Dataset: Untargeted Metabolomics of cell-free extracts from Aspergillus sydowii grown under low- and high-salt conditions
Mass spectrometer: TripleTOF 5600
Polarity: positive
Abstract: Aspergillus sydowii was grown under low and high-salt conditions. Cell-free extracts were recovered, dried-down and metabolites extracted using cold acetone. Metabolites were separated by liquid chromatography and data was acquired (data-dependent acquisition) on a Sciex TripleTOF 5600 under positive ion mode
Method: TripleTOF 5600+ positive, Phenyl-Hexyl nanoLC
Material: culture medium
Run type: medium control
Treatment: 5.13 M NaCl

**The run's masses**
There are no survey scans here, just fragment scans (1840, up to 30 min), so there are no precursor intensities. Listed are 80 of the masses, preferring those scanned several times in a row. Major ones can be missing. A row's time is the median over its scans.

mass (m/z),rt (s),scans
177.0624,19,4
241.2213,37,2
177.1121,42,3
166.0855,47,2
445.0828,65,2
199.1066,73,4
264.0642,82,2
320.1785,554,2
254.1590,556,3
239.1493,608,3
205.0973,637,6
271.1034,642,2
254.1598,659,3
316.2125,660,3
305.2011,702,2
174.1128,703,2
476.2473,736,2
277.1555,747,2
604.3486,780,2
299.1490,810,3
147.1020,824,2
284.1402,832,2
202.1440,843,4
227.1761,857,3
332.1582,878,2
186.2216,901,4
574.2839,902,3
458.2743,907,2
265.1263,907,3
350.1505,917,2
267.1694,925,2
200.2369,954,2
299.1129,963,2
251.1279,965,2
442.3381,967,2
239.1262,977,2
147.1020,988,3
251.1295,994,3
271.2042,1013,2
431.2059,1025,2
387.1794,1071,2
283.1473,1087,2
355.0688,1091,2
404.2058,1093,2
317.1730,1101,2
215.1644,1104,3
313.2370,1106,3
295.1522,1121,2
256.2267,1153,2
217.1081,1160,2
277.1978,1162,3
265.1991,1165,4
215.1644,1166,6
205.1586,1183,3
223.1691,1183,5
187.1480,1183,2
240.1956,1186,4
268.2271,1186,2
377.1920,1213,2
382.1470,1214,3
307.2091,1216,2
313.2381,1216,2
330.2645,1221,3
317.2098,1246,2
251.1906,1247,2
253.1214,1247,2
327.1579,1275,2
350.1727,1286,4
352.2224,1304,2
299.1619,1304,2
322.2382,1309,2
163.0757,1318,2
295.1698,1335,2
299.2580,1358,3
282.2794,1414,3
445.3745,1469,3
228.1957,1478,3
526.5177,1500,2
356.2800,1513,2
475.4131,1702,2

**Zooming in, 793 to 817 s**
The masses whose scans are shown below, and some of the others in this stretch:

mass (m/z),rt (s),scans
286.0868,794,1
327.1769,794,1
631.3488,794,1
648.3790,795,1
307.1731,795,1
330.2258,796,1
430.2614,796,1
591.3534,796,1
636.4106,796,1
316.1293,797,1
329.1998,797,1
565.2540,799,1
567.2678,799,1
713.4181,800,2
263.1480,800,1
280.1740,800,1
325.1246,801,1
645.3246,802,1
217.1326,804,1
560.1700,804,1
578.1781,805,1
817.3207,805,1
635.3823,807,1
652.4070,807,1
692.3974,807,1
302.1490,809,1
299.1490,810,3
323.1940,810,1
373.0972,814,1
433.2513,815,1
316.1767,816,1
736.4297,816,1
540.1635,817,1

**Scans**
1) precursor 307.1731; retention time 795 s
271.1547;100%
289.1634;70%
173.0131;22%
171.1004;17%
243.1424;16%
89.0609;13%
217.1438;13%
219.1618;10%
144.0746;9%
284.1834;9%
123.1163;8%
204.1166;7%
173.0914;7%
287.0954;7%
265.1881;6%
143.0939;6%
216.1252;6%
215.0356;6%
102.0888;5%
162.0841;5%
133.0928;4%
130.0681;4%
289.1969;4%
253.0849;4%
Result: Formula candidates: C14H27O7+, score 0.76. Top candidate: [M+H]+ of C14H26O7. If C14H27O7+: fragments: 289.1634 C14H25O6+, 271.1547 C14H23O5+, 217.1438 C11H21O4+, 171.1004 C9H15O3+, 123.1163 C9H15+, 89.0609 C4H9O2+. Precursor loses H2O to 289.1634.

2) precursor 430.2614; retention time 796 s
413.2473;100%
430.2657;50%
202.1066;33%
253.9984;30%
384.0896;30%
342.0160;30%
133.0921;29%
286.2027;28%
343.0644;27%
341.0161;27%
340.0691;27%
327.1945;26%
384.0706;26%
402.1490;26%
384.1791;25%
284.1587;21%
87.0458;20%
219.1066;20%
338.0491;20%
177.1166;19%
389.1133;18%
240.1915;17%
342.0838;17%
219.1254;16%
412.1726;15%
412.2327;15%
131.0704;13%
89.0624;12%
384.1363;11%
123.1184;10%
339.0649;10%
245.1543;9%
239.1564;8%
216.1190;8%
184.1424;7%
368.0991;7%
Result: Small ions: 123.1184 C9H15+, 87.0458 C4H7O2+.

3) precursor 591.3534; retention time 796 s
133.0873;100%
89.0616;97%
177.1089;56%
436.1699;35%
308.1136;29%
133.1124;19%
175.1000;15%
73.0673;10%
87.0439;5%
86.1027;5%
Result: Tentative composition C26H55O14+. This scan alone may not settle the call. Some main peaks are unassigned, so the spectrum may be mixed.

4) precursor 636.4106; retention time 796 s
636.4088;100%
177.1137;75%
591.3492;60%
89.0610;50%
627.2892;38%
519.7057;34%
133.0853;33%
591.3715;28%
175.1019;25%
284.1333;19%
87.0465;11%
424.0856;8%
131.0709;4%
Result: Precursor loses C2H7N to 591.3492. Small ions: 89.0610 C4H9O2+.

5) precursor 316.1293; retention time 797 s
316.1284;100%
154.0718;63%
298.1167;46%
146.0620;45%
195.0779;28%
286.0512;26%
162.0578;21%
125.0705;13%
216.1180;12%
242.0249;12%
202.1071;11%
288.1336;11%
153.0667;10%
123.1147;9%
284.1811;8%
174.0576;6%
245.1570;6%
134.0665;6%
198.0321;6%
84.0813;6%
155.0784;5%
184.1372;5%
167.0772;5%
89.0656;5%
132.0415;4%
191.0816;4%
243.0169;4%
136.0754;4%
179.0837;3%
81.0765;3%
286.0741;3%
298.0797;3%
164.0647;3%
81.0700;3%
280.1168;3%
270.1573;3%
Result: Ion C16H18N3O4+, likely [M+H]+ of C16H17N3O4; structure open.

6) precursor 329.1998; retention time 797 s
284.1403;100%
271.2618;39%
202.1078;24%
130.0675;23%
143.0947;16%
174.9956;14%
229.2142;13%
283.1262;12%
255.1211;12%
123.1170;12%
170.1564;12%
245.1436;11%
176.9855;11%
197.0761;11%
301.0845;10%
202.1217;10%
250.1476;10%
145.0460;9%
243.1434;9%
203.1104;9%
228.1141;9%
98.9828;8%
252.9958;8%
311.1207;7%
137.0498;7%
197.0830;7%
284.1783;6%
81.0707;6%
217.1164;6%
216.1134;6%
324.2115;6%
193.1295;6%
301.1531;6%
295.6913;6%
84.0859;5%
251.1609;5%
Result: Precursor loses C2H7N to 284.1403. Small ions: 81.0707 C6H9+.

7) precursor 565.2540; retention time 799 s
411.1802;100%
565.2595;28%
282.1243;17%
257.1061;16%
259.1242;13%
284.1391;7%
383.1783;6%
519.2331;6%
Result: Tentative composition C32H33N6O4+. (p = 0.58).
Peak assignments:
259.1242 C18H15N2+
282.1243 C16H16N3O2+
284.1391 C16H18N3O2+
565.2595 C32H33N6O4+ (precursor)
Structure candidates for C32H32N6O4 [M+H]+, most likely first:
O=C1NC(Cc2cn(C34CC5C(=O)N6CCCC6C(=O)N5C3Nc3ccccc34)c3ccccc23)C(=O)N2CCCC12 (in silico) (0.11)
Iso-naseseazine B, O=C1NC(Cc2c[nH]c3cc(C45CC6C(=O)N7CCCC7C(=O)N6C4Nc4ccccc45)ccc23)C(=O)N2CCCC12 (0.08)
something else (0.81)

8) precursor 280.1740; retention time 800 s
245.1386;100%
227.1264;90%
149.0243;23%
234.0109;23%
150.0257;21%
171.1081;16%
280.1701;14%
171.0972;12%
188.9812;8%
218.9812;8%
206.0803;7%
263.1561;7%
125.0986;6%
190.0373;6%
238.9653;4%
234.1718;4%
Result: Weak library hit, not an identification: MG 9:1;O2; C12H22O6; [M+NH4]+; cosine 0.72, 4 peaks. Formula candidates: C12H26NO6+, score 0.37. Precursor loses H2O + NH3 to 245.1386.

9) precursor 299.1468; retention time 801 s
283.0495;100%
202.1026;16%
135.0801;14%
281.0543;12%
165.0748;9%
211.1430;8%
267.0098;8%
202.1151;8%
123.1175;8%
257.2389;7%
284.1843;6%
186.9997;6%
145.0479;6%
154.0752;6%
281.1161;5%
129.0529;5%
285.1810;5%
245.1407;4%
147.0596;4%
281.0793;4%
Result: Tentative composition C15H23O6+. This scan alone may not settle the call. Some main peaks are unassigned, so the spectrum may be mixed.

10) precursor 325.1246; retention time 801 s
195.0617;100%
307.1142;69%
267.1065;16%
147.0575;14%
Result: Formula candidates: C12H25N2O4S2+, score 0.34. Precursor loses H2O to 307.1142.

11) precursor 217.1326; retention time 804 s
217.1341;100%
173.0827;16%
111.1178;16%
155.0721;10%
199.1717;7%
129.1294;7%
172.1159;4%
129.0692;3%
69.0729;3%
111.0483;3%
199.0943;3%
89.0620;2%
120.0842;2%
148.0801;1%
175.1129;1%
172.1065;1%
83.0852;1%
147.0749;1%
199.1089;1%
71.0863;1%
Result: Formula candidates: C13H17N2O+, score 0.44. Small ions: 111.1178 C8H15+.

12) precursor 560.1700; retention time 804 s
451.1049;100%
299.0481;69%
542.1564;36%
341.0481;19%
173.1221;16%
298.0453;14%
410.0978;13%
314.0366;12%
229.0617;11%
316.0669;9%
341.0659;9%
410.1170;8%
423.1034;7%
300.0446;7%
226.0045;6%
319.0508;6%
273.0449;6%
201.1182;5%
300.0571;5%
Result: Formula candidates: C26H30N3O9S+, score 0.21. Precursor loses H2O to 542.1564.

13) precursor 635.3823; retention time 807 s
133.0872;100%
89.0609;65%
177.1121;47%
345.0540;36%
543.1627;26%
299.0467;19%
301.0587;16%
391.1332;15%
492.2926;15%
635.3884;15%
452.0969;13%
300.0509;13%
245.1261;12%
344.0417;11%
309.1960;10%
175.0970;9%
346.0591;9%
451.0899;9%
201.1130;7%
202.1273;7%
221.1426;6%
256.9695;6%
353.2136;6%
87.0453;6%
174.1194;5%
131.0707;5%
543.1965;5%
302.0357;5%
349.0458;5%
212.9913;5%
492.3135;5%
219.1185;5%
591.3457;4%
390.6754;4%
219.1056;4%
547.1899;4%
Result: [M+H]+ of C28H58O15, probably HO-PEG14-OH, OCCOCCOCCOCCOCCOCCOCCOCCOCCOCCOCCOCCOCCOCCO. (p = 0.83). Class: Organooxygen compounds.
Peak assignments:
87.0453 C4H7O2+
89.0609 C4H9O2+ (piece *CCOCCO)
131.0707 C6H11O3+
133.0872 C6H13O3+ (piece *CCOCCOCCO)
175.0970 C8H15O4+
177.1121 C8H17O4+ (piece *CCOCCOCCOCCO)
201.1130 C10H17O4+
219.1185 C17H15+
301.0587 C12H13O9+
635.3884 C28H59O15+ (precursor)
Structure candidates for C28H58O15 [M+H]+, most likely first:
HO-PEG14-OH, OCCOCCOCCOCCOCCOCCOCCOCCOCCOCCOCCOCCOCCOCCO (0.83)
something else (0.17)

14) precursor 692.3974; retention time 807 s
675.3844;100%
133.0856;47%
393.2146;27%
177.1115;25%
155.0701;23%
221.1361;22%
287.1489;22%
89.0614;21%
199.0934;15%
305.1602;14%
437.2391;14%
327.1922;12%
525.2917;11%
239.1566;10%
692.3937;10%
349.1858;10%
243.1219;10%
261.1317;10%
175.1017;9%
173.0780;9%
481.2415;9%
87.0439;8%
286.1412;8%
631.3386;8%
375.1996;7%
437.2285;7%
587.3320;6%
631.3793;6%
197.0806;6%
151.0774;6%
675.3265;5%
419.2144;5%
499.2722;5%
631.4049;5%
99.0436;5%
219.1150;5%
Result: Small ions: 89.0614 C4H9O2+, 87.0439 C4H7O2+.

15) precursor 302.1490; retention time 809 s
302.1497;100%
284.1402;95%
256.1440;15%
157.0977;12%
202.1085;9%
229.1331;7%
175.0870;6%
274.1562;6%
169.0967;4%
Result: Tentatively CC(C)C1NC(=O)C2CC3(O)c4ccccc4NC3N2C1=O or a related isomer (C16H19N3O3, [M+H]+). (p = 0.53).
Peak assignments:
157.0977 C7H13N2O2+ (C9H7NO lost)
169.0967 C8H13N2O2+ (C8H7NO lost)
175.0870 C10H11N2O+ (C6H9NO2 lost)
229.1331 C14H17N2O+ (C2H3NO2 lost)
256.1440 C15H18N3O+ (CH2O2 lost)
274.1562 C15H20N3O2+ (CO lost)
284.1402 C16H18N3O2+ (H2O lost)
302.1497 C16H20N3O3+ (precursor)

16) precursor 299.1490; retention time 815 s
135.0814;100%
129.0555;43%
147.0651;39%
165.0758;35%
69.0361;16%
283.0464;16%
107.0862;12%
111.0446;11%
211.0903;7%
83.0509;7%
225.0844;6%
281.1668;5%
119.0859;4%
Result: Ion C15H23O6+, likely [M+H]+ of C15H22O6; structure open. (p = 0.93).
Peak assignments:
83.0509 C5H7O+
107.0862 C8H11+ (C7H12O6 lost)
111.0446 C6H7O2+ (C9H16O4 lost)
119.0859 C9H11+ (C6H12O6 lost)
129.0555 C6H9O3+ (C9H14O3 lost)
135.0814 C9H11O+ (C6H12O5 lost)
147.0651 C6H11O4+ (C9H12O2 lost)
165.0758 C6H13O5+ (C9H10O lost)
Structure candidates for C15H22O6 [M+H]+, most likely first:
Cc1ccc(C2OC(CO)C(O)C(C(O)CO)O2)cc1C (0.07)
CCC1(c2ccccc2)OC(C(O)CO)C(C(O)CO)O1 (0.03)
something else (0.90)

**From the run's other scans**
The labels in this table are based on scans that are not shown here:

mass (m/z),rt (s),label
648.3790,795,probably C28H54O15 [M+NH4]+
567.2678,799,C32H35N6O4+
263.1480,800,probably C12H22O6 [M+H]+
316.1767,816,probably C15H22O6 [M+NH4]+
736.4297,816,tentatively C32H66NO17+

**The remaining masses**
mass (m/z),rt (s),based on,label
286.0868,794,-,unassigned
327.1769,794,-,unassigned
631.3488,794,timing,probably [M+H]+ of the molecule that gives 648.3790 (C28H54O15)
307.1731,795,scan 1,unassigned
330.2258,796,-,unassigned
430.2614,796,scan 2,unassigned
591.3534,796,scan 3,"tentatively C26H55O14+ (the spectrum may be mixed), in a PEG-type series, so probably a contaminant"
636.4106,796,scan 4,unassigned
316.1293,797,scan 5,probably C16H17N3O4 [M+H]+
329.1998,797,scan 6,unassigned
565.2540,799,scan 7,tentatively C32H33N6O4+
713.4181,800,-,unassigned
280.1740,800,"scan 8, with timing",probably [M+NH4]+ of the molecule that gives 263.1480 (C12H22O6)
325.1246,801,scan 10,unassigned
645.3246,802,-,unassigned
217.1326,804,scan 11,unassigned
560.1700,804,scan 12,unassigned
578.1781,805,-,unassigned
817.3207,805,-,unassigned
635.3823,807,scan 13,"likely HO-PEG14-OH, C28H58O15 [M+H]+, usually a lab contaminant"
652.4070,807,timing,"probably [M+NH4]+ of the molecule that gives 635.3823 (likely HO-PEG14-OH), usually a lab contaminant"
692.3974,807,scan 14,unassigned
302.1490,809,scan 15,"tentatively CC(C)C1NC(=O)C2CC3(O)c4ccccc4NC3N2C1=O or an isomer, C16H19N3O3 [M+H]+"
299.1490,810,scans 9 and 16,probably C15H22O6 [M+H]+
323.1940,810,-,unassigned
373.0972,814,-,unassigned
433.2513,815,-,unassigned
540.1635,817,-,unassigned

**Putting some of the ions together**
- At 795 s, 2 masses probably come from one molecule, C28H54O15: 648.3790 [M+NH4]+ and 631.3488 [M+H]+.
- At 800 s, 2 masses probably come from one molecule, C12H22O6: 263.1480 [M+H]+ and 280.1740 [M+NH4]+.
- At 807 s, 2 masses probably come from one molecule, likely HO-PEG14-OH (C28H58O15), usually a lab contaminant: 635.3823 [M+H]+ and 652.4070 [M+NH4]+.